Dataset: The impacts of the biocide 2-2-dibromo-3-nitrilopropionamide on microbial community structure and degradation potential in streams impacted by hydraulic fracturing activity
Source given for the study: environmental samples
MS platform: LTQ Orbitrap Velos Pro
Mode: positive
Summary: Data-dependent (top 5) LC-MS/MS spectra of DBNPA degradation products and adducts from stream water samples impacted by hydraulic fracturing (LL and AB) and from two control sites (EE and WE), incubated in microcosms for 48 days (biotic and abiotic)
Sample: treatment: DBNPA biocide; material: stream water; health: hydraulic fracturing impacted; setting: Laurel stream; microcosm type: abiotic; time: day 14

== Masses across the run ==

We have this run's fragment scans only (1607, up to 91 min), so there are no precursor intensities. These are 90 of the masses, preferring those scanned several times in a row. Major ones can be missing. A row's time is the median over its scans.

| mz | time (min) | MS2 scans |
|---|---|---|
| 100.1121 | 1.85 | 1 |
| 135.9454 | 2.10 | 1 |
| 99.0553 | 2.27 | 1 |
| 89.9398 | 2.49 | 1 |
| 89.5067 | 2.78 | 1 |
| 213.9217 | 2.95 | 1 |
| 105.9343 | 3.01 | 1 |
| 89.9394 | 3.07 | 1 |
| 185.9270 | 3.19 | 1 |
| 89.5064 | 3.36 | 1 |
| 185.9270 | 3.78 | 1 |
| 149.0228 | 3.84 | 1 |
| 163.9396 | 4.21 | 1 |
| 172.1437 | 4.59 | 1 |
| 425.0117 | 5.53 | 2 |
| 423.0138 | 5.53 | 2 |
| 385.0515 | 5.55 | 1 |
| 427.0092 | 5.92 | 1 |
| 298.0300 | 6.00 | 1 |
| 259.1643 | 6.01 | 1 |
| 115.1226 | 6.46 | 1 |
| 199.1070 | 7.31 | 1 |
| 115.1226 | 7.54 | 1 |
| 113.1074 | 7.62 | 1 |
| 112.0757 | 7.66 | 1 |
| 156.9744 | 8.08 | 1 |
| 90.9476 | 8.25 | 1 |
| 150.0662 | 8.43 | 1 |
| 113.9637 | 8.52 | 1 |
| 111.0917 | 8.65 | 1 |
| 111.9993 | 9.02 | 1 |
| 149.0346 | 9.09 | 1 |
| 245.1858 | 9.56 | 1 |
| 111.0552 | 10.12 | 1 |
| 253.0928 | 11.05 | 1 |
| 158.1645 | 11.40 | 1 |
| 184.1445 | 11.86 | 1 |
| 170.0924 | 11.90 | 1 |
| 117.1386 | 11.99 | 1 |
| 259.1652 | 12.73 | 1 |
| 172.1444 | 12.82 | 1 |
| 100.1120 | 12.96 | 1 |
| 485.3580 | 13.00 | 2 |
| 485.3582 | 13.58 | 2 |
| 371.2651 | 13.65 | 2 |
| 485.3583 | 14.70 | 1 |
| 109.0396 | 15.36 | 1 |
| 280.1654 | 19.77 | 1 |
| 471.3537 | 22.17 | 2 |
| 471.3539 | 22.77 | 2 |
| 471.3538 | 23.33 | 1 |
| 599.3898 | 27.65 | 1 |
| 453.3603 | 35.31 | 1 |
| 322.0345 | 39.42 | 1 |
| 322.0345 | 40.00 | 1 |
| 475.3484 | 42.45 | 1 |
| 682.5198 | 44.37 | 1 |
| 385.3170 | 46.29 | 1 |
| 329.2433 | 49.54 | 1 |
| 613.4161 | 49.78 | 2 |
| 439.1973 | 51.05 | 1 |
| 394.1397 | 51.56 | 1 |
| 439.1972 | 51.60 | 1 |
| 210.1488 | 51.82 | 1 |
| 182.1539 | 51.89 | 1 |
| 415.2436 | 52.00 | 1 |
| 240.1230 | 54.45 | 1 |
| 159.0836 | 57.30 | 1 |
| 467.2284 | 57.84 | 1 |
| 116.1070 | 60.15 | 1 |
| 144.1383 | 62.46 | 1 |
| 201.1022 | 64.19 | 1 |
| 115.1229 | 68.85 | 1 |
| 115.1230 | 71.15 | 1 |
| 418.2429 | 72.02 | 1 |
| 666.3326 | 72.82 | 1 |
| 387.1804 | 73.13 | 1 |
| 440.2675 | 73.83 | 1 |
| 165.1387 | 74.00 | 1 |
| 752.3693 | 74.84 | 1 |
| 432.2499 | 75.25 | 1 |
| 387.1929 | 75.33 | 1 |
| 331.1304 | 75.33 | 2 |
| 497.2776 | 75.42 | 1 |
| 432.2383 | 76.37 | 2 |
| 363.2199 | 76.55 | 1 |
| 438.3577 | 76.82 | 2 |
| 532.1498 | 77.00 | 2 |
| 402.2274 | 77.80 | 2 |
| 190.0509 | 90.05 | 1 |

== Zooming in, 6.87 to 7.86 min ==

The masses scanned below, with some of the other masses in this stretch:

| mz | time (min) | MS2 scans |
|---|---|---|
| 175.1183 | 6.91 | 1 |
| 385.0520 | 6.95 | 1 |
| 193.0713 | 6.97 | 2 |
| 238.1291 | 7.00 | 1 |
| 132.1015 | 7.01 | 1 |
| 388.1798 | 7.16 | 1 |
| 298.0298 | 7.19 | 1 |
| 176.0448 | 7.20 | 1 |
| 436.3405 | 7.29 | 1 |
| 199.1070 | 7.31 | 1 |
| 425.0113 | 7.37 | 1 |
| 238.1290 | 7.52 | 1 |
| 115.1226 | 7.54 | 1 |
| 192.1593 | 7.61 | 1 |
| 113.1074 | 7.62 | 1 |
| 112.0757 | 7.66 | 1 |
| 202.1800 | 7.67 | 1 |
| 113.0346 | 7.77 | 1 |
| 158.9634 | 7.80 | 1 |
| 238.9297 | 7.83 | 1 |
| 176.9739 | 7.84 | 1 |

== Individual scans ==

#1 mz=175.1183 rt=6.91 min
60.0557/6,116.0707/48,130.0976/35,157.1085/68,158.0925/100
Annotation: Tentatively Arginine, NC(N)=NCCCC(N)C(=O)O or a related isomer (C6H14N4O2, [M+H]+). Class: Carboxylic acids and derivatives.
Assigned peaks:
- 158.0925 C6H12N3O2+ (loss of NH3)
- 157.1085 C6H13N4O+ (loss of H2O)
- 130.0976 C5H12N3O+ (loss of CH3NO)
- 116.0707 C5H10NO2+ (loss of CH5N3)
Structure candidates for C6H14N4O2 [M+H]+, most likely first:
- 0.44 Arginine, NC(N)=NCCCC(N)C(=O)O
- 0.56 none of these

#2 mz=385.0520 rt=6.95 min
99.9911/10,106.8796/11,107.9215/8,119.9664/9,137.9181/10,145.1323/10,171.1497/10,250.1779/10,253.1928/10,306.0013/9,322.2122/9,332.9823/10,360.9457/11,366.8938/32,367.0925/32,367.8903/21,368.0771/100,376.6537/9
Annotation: Tentative composition C15H17N2O6S2+.

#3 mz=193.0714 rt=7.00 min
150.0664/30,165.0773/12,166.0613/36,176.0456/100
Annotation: Ion C8H9N4O2+, likely [M+H]+ of C8H8N4O2; structure open.
Assigned peaks:
- 176.0456 C8H6N3O2+ (loss of NH3)
- 166.0613 C7H8N3O2+ (loss of HCN)
- 165.0773 C7H9N4O+ (loss of CO)
- 150.0664 C7H8N3O+ (loss of HNCO)

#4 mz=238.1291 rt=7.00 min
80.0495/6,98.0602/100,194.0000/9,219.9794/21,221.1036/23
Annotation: Ranked ion formulas (unconfirmed): C9H20NO6+ 0.12. Precursor loses NH3 to 221.1036.

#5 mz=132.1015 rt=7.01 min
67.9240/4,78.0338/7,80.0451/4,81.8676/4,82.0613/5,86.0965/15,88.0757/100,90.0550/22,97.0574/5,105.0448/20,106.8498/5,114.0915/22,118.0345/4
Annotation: Tentative composition C6H14NO2+. This spectrum alone may not be enough to confirm it.
Assigned peaks:
- 114.0915 C6H12NO+ (loss of H2O)
- 90.0550 C3H8NO2+ (loss of C3H6)
- 88.0757 C4H10NO+ (loss of C2H4O)
- 86.0965 C5H12N+ (loss of CH2O2)

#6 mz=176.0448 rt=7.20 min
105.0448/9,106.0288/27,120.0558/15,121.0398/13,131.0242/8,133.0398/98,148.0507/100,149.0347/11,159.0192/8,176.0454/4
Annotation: Ion C8H6N3O2+, likely [M+H]+ of C8H5N3O2; structure open.
Assigned peaks:
- 176.0454 precursor
- 149.0347 C7H5N2O2+ (loss of HCN)
- 148.0507 C7H6N3O+ (loss of CO)
- 133.0398 C7H5N2O+ (loss of HNCO)
- 121.0398 C6H5N2O+ (loss of C2HNO)
- 120.0558 C6H6N3+ (loss of C2O2)
- 106.0288 C6H4NO+ (loss of C2H2N2O)
- 105.0448 C6H5N2+ (loss of C2HNO2)
Structure candidates for C8H5N3O2 [M+H]+, most likely first:
- 0.11 Nocarsin A, O=c1[nH]c(=O)n2ccc3ccn1c32
- 0.89 none of these

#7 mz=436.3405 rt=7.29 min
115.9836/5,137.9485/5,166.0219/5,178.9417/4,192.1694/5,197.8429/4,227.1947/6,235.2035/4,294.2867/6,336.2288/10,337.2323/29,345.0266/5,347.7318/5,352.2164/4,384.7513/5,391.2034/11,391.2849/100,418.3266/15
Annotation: Tentative composition C26H46NO4+.
Assigned peaks:
- 391.2849 C24H39O4+ (loss of C2H7N)
- 336.2288 C20H32O4+•

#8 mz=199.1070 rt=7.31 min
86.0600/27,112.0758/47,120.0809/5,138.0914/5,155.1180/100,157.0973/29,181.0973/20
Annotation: Formula C9H14N2O3 ([M+H]+), rings plus double bonds: 4. No structure assigned.
Assigned peaks:
- 181.0973 C9H13N2O2+ (loss of H2O)
- 157.0973 C7H13N2O2+ (loss of C2H2O)
- 155.1180 C8H15N2O+ (loss of CO2)
- 138.0914 C8H12NO+ (loss of CH3NO2)
- 120.0809 C8H10N+ (loss of CH5NO3)
- 112.0758 C6H10NO+ (loss of C3H5NO2)
- 86.0600 C4H8NO+

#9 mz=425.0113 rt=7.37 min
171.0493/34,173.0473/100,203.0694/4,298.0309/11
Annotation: Ranked ion formulas (unconfirmed): C10H16N2NaO11P2+ 0.16.

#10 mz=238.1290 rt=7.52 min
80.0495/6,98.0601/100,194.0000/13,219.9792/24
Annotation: Ranked ion formulas (unconfirmed): C9H20NO6+ 0.09.

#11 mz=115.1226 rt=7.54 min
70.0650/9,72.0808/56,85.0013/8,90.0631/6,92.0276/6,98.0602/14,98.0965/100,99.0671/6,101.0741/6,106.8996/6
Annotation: The ion is C6H15N2+.
Assigned peaks:
- 98.0965 C6H12N+ (loss of NH3)
- 72.0808 C4H10N+ (loss of C2H5N)
- 70.0650 C4H8N+ (loss of C2H7N)

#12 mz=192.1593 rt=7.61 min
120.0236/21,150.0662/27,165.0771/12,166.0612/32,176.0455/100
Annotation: Tentative composition C9H22NO3+. Much of the strong signal is not assigned to this ion.

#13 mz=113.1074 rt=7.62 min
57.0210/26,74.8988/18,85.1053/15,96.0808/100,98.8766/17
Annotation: Ion C6H13N2+, likely [M+H]+ of C6H12N2; structure open.
Assigned peaks:
- 96.0808 C6H10N+ (loss of NH3)

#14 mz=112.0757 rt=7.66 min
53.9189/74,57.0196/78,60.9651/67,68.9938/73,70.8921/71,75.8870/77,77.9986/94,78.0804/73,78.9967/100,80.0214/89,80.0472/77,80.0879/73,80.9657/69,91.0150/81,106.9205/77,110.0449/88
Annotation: Tentative composition C6H10NO+. This scan alone may not settle the call. Much of the strong signal is not assigned to this ion.

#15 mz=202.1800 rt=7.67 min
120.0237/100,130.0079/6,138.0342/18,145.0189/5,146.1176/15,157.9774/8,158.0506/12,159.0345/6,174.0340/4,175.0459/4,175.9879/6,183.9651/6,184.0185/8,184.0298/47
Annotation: Ion C11H24NO2+, likely [M+H]+ of C11H23NO2; structure open. Much of the strong signal is not assigned to this ion.

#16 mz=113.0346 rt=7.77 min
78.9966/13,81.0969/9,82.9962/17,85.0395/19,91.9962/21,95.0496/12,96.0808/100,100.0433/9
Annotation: Tentative composition C4H5N2O2+. This scan alone may not settle the call. Much of the strong signal is not assigned to this ion.

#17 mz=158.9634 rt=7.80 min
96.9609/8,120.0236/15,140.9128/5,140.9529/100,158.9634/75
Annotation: Reads as salt cluster ion. This scan alone may not settle the call.

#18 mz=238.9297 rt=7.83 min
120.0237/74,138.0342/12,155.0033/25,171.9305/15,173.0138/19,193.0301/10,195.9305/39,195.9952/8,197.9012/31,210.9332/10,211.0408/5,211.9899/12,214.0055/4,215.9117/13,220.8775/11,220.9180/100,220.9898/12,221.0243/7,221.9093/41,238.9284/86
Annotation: Reads as inorganic or metal-containing ion.

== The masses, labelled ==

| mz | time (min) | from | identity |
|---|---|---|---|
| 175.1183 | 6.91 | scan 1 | tentatively Arginine or an isomer, C6H14N4O2 [M+H]+ |
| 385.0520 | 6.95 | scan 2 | tentatively C15H17N2O6S2+ |
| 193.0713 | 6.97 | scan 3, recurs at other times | probably C8H8N4O2 [M+H]+ (perhaps background, or a peak's tail) |
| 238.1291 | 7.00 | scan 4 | unknown |
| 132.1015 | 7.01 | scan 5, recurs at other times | tentatively C6H14NO2+ (perhaps background, or a peak's tail) |
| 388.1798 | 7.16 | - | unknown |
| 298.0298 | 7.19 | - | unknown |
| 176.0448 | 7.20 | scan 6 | probably C8H5N3O2 [M+H]+ |
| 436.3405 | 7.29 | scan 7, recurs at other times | tentatively C26H46NO4+ (perhaps background, or a peak's tail) |
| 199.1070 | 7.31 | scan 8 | probably C9H14N2O3 [M+H]+ |
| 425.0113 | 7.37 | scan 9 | unknown |
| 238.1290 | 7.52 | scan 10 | unknown |
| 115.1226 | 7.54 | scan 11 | C6H15N2+ |
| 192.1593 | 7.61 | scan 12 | tentatively C9H22NO3+ (the spectrum may be mixed) |
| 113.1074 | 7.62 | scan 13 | probably C6H12N2 [M+H]+ |
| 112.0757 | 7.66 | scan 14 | tentatively C6H10NO+ (the spectrum may be mixed) |
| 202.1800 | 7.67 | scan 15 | probably C11H23NO2 [M+H]+ (the spectrum may be mixed) |
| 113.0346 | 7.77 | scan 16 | tentatively C4H5N2O2+ (the spectrum may be mixed) |
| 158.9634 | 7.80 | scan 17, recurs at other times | probably a salt cluster ion (perhaps background, or a peak's tail) |
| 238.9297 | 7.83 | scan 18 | probably an inorganic or metal-containing ion |
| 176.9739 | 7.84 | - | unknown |